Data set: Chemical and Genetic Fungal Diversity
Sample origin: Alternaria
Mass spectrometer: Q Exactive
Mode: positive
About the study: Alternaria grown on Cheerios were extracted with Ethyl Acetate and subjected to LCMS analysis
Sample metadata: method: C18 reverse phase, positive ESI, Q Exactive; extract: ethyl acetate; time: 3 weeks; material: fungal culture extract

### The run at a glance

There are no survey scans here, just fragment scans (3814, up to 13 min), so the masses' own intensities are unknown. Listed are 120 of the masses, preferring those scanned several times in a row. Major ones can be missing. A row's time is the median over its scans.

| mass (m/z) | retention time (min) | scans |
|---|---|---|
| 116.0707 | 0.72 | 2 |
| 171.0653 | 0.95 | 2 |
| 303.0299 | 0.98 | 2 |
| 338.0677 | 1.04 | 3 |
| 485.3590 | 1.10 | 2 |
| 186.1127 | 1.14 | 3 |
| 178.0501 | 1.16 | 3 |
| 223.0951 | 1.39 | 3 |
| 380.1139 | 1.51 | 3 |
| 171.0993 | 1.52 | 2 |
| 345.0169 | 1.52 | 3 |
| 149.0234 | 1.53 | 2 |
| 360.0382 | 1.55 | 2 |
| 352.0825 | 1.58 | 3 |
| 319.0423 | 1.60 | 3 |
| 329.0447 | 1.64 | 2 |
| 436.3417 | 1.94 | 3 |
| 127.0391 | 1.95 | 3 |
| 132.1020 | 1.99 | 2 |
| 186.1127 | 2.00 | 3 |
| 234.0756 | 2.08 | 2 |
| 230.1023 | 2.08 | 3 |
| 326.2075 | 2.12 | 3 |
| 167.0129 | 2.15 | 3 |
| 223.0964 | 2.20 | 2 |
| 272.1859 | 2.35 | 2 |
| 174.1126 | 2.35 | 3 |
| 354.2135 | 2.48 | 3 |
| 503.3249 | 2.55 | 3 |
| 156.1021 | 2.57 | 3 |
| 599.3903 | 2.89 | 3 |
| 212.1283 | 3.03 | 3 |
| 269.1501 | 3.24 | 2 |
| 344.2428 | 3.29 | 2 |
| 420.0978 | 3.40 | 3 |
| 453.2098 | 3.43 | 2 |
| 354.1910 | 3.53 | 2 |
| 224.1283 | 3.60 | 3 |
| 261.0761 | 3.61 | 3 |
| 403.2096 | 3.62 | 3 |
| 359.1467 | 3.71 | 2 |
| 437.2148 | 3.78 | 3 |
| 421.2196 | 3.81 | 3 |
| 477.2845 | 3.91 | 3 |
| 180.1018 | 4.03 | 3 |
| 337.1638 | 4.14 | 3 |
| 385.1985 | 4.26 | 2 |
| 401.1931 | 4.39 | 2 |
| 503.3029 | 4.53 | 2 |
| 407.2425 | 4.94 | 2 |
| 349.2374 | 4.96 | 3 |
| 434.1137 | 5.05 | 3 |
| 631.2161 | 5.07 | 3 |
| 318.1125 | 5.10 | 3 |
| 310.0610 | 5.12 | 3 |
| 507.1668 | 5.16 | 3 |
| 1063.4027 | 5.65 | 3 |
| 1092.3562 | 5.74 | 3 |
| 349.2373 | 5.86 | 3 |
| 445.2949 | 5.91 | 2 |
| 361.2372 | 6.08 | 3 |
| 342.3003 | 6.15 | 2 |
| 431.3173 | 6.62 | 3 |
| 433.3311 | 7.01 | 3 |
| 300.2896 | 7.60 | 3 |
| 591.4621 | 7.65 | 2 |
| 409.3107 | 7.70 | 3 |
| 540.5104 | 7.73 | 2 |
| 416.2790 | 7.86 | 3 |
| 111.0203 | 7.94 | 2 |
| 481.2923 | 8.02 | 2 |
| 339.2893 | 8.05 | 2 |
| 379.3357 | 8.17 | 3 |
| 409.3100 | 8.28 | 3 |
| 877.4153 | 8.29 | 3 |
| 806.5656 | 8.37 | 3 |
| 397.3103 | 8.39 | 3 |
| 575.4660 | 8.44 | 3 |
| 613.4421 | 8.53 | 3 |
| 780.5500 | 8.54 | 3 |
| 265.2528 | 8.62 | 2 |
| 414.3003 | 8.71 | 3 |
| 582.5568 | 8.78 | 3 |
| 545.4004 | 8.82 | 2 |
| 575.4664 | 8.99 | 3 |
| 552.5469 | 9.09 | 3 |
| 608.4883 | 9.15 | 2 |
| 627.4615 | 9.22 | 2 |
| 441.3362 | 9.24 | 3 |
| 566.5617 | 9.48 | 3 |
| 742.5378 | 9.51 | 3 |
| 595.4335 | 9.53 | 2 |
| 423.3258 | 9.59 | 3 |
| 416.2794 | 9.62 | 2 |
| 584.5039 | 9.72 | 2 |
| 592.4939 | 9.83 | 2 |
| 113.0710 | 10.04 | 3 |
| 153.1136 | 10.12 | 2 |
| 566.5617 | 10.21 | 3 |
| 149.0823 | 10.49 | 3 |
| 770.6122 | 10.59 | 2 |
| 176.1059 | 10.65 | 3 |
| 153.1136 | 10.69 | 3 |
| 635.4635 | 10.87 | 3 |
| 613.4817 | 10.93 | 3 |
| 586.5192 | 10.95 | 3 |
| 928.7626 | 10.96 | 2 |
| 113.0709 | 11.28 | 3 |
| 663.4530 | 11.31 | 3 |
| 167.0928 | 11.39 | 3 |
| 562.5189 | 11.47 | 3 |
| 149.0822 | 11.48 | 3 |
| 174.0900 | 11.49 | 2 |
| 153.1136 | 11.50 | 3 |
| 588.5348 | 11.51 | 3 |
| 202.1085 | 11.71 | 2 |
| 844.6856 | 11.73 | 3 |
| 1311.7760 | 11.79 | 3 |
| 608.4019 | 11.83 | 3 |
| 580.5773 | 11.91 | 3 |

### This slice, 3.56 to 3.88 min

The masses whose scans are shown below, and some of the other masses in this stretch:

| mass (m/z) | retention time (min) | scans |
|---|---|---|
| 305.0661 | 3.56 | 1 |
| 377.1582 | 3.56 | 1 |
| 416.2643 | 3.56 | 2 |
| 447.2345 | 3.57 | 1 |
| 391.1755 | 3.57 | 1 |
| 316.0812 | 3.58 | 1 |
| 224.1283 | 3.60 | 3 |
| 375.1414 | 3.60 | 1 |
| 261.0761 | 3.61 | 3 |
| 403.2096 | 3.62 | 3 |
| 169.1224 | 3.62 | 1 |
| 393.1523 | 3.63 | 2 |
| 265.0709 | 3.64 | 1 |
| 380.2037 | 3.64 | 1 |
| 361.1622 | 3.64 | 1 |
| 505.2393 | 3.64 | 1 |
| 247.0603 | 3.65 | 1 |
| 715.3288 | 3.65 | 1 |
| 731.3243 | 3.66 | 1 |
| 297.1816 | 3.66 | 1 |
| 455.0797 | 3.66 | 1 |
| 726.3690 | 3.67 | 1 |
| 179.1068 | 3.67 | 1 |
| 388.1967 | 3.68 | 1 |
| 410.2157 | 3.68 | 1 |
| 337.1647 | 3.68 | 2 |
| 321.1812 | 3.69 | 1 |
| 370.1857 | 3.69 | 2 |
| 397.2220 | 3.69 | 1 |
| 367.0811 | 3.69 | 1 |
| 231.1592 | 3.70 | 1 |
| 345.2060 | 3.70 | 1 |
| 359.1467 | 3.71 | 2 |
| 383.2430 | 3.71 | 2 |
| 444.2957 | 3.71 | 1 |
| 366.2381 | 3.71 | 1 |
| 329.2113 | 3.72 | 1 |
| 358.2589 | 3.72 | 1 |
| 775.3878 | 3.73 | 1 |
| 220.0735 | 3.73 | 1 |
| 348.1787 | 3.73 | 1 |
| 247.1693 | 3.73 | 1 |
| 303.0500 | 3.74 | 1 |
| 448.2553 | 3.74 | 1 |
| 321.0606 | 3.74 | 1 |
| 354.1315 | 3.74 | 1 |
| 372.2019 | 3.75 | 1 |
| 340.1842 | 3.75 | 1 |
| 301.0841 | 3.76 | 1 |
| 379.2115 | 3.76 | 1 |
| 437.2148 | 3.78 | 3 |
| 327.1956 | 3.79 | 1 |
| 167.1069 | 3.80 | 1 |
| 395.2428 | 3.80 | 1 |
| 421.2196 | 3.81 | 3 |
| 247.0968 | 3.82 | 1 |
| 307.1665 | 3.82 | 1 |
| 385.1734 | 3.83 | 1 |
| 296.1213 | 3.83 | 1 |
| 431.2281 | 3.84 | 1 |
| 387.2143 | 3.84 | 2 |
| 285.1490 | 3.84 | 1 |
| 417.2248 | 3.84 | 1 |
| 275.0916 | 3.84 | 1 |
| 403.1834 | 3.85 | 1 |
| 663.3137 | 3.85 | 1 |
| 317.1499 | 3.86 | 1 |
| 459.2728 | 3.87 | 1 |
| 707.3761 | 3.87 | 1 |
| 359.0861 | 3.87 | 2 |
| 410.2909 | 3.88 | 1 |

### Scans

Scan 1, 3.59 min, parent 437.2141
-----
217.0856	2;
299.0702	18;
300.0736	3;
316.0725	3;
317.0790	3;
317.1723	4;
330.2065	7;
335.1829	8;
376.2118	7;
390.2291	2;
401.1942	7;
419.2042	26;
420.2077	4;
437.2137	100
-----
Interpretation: The ion is C21H34NaO8+. A better scan would help confirm this.

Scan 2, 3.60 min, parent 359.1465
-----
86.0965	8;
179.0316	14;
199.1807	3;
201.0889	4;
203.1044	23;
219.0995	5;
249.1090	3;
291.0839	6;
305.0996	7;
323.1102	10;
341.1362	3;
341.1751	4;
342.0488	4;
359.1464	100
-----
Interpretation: Precursor loses H2O to 341.1362, C5H8 to 291.0839. Low-mass fragments fit 86.0965 C5H12N+. Possible markers: 86.0965 (leucine or isoleucine immonium). No confident formula. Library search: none.

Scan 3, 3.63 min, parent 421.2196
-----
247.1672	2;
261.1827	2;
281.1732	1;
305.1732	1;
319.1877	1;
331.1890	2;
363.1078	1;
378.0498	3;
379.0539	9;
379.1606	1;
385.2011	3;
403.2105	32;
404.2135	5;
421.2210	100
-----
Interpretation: C21H34NaO7+; most likely C21H34O7 as [M+Na]+. No structure assigned. Estimated probability 0.95.
Annotated peaks:
m/z 247.1672 C14H24NaO2+
m/z 261.1827 C15H26NaO2+
m/z 331.1890 C18H28NaO4+
m/z 403.2105 C21H32NaO6+
m/z 421.2210 C21H34NaO7+ precursor

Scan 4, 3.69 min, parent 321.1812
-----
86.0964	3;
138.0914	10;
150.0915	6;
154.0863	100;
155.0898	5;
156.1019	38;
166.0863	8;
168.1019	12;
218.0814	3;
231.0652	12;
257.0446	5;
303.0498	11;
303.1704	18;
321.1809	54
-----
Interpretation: Best ion formula, uncertain: C17H25N2O4+. This spectrum alone may not be enough to confirm it. Estimated probability 0.64.
Annotated peaks:
m/z 138.0914 C8H12NO+
m/z 150.0915 C9H12NO+
m/z 154.0863 C8H12NO2+
m/z 156.1019 C8H14NO2+
m/z 166.0863 C9H12NO2+
m/z 168.1019 C9H14NO2+
m/z 303.1704 C17H23N2O3+
m/z 321.1809 C17H25N2O4+ precursor

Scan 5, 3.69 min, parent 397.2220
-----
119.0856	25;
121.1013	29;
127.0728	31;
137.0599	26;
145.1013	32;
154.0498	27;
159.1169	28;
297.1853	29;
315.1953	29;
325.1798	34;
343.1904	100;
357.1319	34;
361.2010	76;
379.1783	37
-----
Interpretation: C21H33O7+; most likely C21H32O7 as [M+H]+. No structure assigned. Estimated probability 0.76.
Annotated peaks:
m/z 119.0856 C9H11+
m/z 121.1013 C9H13+
m/z 137.0599 C8H9O2+
m/z 145.1013 C11H13+
m/z 159.1169 C12H15+
m/z 297.1853 C20H25O2+
m/z 315.1953 C20H27O3+
m/z 325.1798 C21H25O3+
m/z 343.1904 C21H27O4+
m/z 361.2010 C21H29O5+

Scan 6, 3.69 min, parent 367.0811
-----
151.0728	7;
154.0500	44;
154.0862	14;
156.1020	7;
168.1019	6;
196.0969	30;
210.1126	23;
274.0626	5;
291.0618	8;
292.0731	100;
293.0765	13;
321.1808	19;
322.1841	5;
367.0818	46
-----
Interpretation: The ion is C20H15O7+. A better scan would help confirm this.

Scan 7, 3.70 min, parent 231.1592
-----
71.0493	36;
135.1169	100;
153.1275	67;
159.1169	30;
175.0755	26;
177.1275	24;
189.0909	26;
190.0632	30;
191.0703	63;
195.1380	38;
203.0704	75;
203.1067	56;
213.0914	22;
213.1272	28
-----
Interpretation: The ion is C12H23O4+. Estimated probability 0.94.
Annotated peaks:
m/z 71.0493 C4H7O+
m/z 135.1169 C10H15+
m/z 153.1275 C10H17O+
m/z 159.1169 C12H15+
m/z 177.1275 C12H17O+
m/z 195.1380 C12H19O2+

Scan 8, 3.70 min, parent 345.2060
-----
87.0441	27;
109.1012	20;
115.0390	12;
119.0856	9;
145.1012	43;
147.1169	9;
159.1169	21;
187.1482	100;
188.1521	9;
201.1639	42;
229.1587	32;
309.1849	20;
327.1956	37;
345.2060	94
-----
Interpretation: The ion is C21H29O4+. Estimated probability 1.00.
Annotated peaks:
m/z 87.0441 C4H7O2+
m/z 109.1012 C8H13+
m/z 115.0390 C5H7O3+
m/z 119.0856 C9H11+
m/z 145.1012 C11H13+
m/z 147.1169 C11H15+
m/z 159.1169 C12H15+
m/z 187.1482 C14H19+
m/z 201.1639 C15H21+
m/z 229.1587 C16H21O+
m/z 309.1849 C21H25O2+
m/z 327.1956 C21H27O3+
m/z 345.2060 C21H29O4+ precursor

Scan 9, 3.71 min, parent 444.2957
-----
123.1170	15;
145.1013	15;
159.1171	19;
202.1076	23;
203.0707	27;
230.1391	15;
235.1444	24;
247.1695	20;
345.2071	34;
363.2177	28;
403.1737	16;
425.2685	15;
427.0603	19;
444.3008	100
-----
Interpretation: Low-mass fragments fit 159.1171 C12H15+, 145.1013 C11H13+, 123.1170 C9H15+. No confident formula. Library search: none.

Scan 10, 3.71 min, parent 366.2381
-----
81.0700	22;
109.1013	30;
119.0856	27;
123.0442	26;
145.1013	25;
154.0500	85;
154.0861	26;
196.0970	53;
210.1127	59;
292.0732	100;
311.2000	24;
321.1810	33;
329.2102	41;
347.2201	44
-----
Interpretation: Precursor loses C2H7N to 321.1810. Low-mass fragments fit 154.0861 C8H12NO2+, 154.0500 C7H8NO3+, 145.1013 C11H13+, 123.0442 C7H7O2+, 119.0856 C9H11+, 109.1013 C8H13+, 81.0700 C6H9+. No confident formula. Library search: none.

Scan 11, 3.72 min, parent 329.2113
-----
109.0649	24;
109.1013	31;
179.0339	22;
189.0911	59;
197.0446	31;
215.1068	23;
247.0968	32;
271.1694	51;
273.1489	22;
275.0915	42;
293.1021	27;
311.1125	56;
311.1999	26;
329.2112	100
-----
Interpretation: The ion is C21H29O3+. Estimated probability 0.98.
Annotated peaks:
m/z 109.0649 C7H9O+
m/z 109.1013 C8H13+
m/z 189.0911 C12H13O2+
m/z 215.1068 C14H15O2+
m/z 271.1694 C18H23O2+
m/z 273.1489 C17H21O3+
m/z 311.1999 C21H27O2+
m/z 329.2112 C21H29O3+ precursor

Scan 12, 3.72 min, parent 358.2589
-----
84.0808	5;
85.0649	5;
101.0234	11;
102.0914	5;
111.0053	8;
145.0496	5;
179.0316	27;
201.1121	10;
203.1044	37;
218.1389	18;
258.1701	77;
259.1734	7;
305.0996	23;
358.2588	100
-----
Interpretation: Best ion formula, uncertain: C19H36NO5+. Estimated probability 0.59.
Possible structures for C19H35NO5 [M+H]+ (probability):
CCC(CC)(C(=O)OC)C(=O)OCCN1C(C)(C)CC(O)CC1(C)C, p=11%
CCCCOC(=O)CCC(=O)OCCN1C(C)(C)CC(O)CC1(C)C (in silico), p=8%
not listed, p=81%
Annotated peaks:
m/z 84.0808 C5H10N+
m/z 85.0649 C5H9O+
m/z 101.0234 C4H5O3+
m/z 102.0914 C5H12NO+
m/z 145.0496 C6H9O4+
m/z 201.1121 C10H17O4+
m/z 218.1389 C10H20NO4+
m/z 258.1701 C13H24NO4+
m/z 358.2588 C19H36NO5+ precursor

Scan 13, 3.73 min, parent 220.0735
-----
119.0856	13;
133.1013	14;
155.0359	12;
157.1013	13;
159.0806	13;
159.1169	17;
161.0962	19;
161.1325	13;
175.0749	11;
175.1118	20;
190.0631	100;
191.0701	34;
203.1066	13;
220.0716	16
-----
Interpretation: Precursor loses CH2O to 190.0631. Tentative formulas, best first: C8H15NO4P+ 0.08. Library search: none.

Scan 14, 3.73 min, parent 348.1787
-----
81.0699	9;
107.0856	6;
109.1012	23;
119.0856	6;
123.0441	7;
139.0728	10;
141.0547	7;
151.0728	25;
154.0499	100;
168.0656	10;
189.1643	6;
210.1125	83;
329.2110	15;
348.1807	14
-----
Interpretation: Best ion formula, uncertain: C19H26NO5+. Estimated probability 0.74.
Annotated peaks:
m/z 81.0699 C6H9+
m/z 107.0856 C8H11+
m/z 109.1012 C8H13+
m/z 119.0856 C9H11+
m/z 123.0441 C7H7O2+
m/z 141.0547 C7H9O3+
m/z 154.0499 C7H8NO3+
m/z 168.0656 C8H10NO3+
m/z 189.1643 C14H21+
m/z 210.1125 C11H16NO3+
m/z 348.1807 C19H26NO5+ precursor

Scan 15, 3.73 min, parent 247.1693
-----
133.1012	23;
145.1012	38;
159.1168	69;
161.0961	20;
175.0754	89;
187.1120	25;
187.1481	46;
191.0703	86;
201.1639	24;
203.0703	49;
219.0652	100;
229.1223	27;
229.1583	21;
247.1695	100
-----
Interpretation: The ion is C16H23O2+. Estimated probability 0.99.
Annotated peaks:
m/z 133.1012 C10H13+
m/z 145.1012 C11H13+
m/z 159.1168 C12H15+
m/z 161.0961 C11H13O+
m/z 175.0754 C11H11O2+
m/z 187.1120 C13H15O+
m/z 187.1481 C14H19+
m/z 201.1639 C15H21+
m/z 229.1583 C16H21O+
m/z 247.1695 C16H23O2+ precursor

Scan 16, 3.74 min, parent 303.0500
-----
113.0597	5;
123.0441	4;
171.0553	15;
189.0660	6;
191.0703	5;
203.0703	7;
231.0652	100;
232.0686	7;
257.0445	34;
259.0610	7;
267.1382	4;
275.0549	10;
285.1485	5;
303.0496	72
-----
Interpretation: The ion is C15H11O7+. Estimated probability 1.00.
Annotated peaks:
m/z 123.0441 C7H7O2+
m/z 203.0703 C12H11O3+
m/z 231.0652 C13H11O4+
m/z 257.0445 C14H9O5+
m/z 259.0610 C14H11O5+
m/z 275.0549 C14H11O6+
m/z 303.0496 C15H11O7+ precursor

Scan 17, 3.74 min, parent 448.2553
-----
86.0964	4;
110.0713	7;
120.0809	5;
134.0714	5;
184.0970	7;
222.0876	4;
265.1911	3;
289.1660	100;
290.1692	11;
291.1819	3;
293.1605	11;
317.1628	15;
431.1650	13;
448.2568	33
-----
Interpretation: Best ion formula, uncertain: C22H34N5O5+. Estimated probability 0.57.
Annotated peaks:
m/z 110.0713 C5H8N3+
m/z 120.0809 C8H10N+
m/z 134.0714 C7H8N3+
m/z 184.0970 C9H14NO3+
m/z 222.0876 C10H12N3O3+
m/z 289.1660 C15H21N4O2+
m/z 293.1605 C14H21N4O3+
m/z 448.2568 C22H34N5O5+ precursor

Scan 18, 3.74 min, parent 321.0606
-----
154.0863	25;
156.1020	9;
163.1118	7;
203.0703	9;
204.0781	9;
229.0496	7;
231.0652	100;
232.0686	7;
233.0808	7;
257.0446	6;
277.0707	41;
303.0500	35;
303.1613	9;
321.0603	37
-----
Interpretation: The ion is C15H13O8+. Estimated probability 1.00.
Annotated peaks:
m/z 203.0703 C12H11O3+
m/z 229.0496 C13H9O4+
m/z 231.0652 C13H11O4+
m/z 233.0808 C13H13O4+
m/z 257.0446 C14H9O5+
m/z 277.0707 C14H13O6+
m/z 303.0500 C15H11O7+
m/z 321.0603 C15H13O8+ precursor

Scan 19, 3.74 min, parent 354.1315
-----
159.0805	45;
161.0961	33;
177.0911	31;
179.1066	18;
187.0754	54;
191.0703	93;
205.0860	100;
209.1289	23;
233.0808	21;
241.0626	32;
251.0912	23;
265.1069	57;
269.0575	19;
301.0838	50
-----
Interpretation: Reads as calcium adduct ion (CaC11H26N2O8+). Estimated probability 0.66.

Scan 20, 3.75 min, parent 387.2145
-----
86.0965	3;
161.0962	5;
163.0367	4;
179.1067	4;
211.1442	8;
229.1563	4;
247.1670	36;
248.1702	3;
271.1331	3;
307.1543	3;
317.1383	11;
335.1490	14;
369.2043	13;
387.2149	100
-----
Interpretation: C21H32NaO5+; most likely C21H32O5 as [M+Na]+. No structure assigned. Estimated probability 0.84. Class: Prenol lipids.
Annotated peaks:
m/z 161.0962 C11H13O+
m/z 163.0367 C7H8NaO3+
m/z 179.1067 C11H15O2+
m/z 229.1563 C14H22NaO+
m/z 247.1670 C14H24NaO2+
m/z 307.1543 C17H23O5+
m/z 369.2043 C21H30NaO4+
m/z 387.2149 C21H32NaO5+ precursor

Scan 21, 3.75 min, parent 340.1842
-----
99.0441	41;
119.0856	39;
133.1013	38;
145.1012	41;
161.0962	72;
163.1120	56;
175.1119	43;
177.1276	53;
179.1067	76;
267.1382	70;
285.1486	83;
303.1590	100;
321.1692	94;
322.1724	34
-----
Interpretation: Best ion formula, uncertain: C18H27O6+. The selected precursor is its M+1 isotope peak. Estimated probability 0.64.

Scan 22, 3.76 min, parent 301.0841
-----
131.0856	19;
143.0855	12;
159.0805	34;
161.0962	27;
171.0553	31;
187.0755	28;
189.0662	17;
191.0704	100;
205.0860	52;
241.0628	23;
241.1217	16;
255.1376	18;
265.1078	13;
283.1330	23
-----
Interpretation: Precursor loses HCl to 265.1078, C2H4O2 to 241.0628. Low-mass fragments fit 143.0855 C11H11+, 131.0856 C10H11+. Tentative formulas, best first: C13H18O6P+ 0.11. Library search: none.

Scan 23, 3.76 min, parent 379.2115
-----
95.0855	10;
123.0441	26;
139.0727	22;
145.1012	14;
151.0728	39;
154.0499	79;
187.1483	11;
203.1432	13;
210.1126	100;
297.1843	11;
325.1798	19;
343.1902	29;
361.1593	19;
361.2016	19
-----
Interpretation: C21H31O6+; most likely C21H30O6 as [M+H]+. No structure assigned. Much of the strong signal is not assigned to this ion.

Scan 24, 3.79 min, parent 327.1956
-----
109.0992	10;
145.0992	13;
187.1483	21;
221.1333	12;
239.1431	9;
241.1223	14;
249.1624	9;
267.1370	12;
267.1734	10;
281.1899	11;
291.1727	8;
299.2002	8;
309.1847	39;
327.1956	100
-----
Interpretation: The ion is C21H27O3+. Estimated probability 1.00. Class: Prenol lipids.
Annotated peaks:
m/z 187.1483 C14H19+
m/z 221.1333 C17H17+
m/z 239.1431 C17H19O+
m/z 241.1223 C16H17O2+
m/z 281.1899 C20H25O+
m/z 299.2002 C20H27O2+
m/z 309.1847 C21H25O2+
m/z 327.1956 C21H27O3+ precursor

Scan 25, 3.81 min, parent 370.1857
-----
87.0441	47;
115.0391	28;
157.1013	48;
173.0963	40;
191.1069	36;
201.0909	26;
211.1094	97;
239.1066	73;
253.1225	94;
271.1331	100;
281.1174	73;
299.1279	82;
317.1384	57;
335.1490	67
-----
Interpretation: The ion is C18H28NO7+. Estimated probability 0.99.
Annotated peaks:
m/z 87.0441 C4H7O2+
m/z 115.0391 C5H7O3+
m/z 157.1013 C12H13+
m/z 173.0963 C12H13O+
m/z 191.1069 C12H15O2+
m/z 201.0909 C13H13O2+
m/z 239.1066 C16H15O2+
m/z 253.1225 C17H17O2+
m/z 271.1331 C17H19O3+
m/z 281.1174 C18H17O3+
m/z 299.1279 C18H19O4+
m/z 317.1384 C18H21O5+
m/z 335.1490 C18H23O6+

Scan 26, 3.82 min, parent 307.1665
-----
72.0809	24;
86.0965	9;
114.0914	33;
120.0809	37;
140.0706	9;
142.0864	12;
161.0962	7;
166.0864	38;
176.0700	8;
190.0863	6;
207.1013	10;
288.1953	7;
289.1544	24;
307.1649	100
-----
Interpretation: Best ion formula, uncertain: C16H23N2O4+. Estimated probability 0.72.
Annotated peaks:
m/z 72.0809 C4H10N+
m/z 86.0965 C5H12N+
m/z 114.0914 C6H12NO+
m/z 120.0809 C8H10N+
m/z 140.0706 C7H10NO2+
m/z 142.0864 C7H12NO2+
m/z 161.0962 C11H13O+
m/z 166.0864 C9H12NO2+
m/z 176.0700 C10H10NO2+
m/z 190.0863 C11H12NO2+
m/z 207.1013 C12H15O3+
m/z 289.1544 C16H21N2O3+
m/z 307.1649 C16H23N2O4+ precursor

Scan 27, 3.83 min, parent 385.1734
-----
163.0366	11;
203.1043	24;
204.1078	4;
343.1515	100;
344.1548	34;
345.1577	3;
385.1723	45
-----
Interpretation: Best ion formula, uncertain: C19H26N2NaO5+. Another ion of the same compound would help confirm this. Estimated probability 0.55.
Annotated peaks:
m/z 163.0366 C7H8NaO3+
m/z 203.1043 C11H16NaO2+
m/z 343.1515 C18H24NaO5+
m/z 385.1723 C19H26N2NaO5+ precursor

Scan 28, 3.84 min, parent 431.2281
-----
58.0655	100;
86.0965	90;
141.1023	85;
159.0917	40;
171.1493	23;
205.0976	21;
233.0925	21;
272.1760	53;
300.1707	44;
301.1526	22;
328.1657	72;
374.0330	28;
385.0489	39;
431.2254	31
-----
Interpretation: C22H31N4O5+; most likely C22H30N4O5 as [M+H]+. No structure assigned. Estimated probability 0.93. Class: Carboxylic acids and derivatives.
Possible structures for C22H30N4O5 [M+H]+ (probability):
CC(C)CC1NC(=O)C(C)N(C)C(=O)CNC(=O)C(=Cc2ccc(O)cc2)N(C)C1=O (in silico), p=13%
not listed, p=87%
Annotated peaks:
m/z 58.0655 C3H8N+
m/z 86.0965 C5H12N+
m/z 141.1023 C7H13N2O+
m/z 159.0917 C10H11N2+
m/z 171.1493 C9H19N2O+
m/z 205.0976 C11H13N2O2+
m/z 233.0925 C12H13N2O3+
m/z 272.1760 C16H22N3O+
m/z 300.1707 C17H22N3O2+
m/z 328.1657 C18H22N3O3+
m/z 431.2254 C22H31N4O5+ precursor

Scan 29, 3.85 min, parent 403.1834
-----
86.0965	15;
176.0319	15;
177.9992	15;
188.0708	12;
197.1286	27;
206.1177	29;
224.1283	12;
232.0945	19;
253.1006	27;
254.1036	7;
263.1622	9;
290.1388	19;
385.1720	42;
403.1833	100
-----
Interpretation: Precursor loses H2O to 385.1720. Low-mass fragments fit 86.0965 C5H12N+. Possible markers: 86.0965 (leucine or isoleucine immonium). No confident formula. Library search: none.

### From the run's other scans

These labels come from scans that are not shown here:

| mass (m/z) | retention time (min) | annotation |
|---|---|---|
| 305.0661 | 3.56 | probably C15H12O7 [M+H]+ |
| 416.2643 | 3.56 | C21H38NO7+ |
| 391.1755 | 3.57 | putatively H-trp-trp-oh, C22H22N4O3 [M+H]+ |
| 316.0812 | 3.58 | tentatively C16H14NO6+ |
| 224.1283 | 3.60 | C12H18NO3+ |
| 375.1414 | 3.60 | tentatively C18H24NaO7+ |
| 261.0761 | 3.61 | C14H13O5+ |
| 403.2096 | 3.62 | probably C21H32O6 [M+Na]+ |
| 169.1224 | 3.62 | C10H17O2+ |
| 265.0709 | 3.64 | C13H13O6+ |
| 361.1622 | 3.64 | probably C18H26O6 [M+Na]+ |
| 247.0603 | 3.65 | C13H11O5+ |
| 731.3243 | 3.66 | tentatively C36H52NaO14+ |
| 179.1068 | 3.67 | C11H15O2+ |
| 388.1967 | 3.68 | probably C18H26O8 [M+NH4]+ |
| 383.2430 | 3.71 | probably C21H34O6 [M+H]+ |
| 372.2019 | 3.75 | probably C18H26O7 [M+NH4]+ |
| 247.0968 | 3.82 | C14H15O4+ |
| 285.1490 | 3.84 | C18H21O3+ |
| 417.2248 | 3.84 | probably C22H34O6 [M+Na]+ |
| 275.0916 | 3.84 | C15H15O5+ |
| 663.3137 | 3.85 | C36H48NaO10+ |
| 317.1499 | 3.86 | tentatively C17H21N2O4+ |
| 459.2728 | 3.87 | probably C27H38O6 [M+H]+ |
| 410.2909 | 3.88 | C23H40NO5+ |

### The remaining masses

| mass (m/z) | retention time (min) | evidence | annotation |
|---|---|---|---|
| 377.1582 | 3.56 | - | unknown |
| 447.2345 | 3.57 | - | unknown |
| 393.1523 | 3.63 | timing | probably [M+Na]+ of the molecule that gives 388.1967 (C18H26O8) |
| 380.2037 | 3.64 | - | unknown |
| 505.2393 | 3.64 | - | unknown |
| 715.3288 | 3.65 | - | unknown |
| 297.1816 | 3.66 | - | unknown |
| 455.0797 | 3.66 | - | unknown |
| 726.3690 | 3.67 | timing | probably [2M+NH4]+ of the molecule that gives 372.2019 (C18H26O7) |
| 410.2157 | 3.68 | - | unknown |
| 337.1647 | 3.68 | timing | probably [M+H-H2O]+ of the molecule that gives 372.2019 (C18H26O7) |
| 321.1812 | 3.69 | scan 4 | tentatively C17H25N2O4+ |
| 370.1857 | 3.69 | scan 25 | C18H28NO7+ |
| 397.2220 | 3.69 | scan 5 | probably C21H32O7 [M+H]+ |
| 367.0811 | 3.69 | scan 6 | probably C20H15O7+ |
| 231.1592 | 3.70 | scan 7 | C12H23O4+ |
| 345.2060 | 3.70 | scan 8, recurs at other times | C21H29O4+ (perhaps background, or a peak's tail) |
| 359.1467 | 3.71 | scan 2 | unknown |
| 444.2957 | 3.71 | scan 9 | unknown |
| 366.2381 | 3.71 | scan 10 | unknown |
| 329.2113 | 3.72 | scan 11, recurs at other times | C21H29O3+ (perhaps background, or a peak's tail) |
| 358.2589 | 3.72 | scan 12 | tentatively C19H36NO5+ |
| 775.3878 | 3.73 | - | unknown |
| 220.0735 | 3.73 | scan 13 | unknown |
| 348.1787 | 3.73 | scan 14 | tentatively C19H26NO5+ |
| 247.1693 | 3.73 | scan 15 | C16H23O2+ |
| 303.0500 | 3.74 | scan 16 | C15H11O7+ |
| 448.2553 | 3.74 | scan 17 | tentatively C22H34N5O5+ |
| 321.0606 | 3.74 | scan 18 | C15H13O8+ |
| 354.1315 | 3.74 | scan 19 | probably a calcium adduct ion |
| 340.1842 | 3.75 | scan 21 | perhaps an isotope peak of C18H27O6+ |
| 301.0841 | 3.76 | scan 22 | unknown |
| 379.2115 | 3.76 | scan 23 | probably C21H30O6 [M+H]+ (the spectrum may be mixed) |
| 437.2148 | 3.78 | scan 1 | probably C21H34NaO8+ |
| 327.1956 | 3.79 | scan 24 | C21H27O3+ |
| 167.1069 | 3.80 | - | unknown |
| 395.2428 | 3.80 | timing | probably [M+H]+ of the molecule that gives 417.2248 (C22H34O6) |
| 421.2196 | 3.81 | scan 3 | probably C21H34O7 [M+Na]+ |
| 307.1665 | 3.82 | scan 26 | tentatively C16H23N2O4+ |
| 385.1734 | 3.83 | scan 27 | tentatively C19H26N2NaO5+ |
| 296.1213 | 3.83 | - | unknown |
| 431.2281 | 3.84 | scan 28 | probably C22H30N4O5 [M+H]+ |
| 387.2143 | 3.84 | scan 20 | probably C21H32O5 [M+Na]+ |
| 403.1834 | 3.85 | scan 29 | unknown |
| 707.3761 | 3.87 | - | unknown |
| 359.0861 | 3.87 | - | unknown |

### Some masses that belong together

- At 3.68 min, 2 masses probably come from one molecule, C18H26O8: 388.1967 [M+NH4]+ and 393.1523 [M+Na]+.
- At 3.75 min, 3 masses probably come from one molecule, C18H26O7: 372.2019 [M+NH4]+, 337.1647 [M+H-H2O]+ and 726.3690 [2M+NH4]+.
- At 3.84 min, 2 masses probably come from one molecule, C22H34O6: 417.2248 [M+Na]+ and 395.2428 [M+H]+.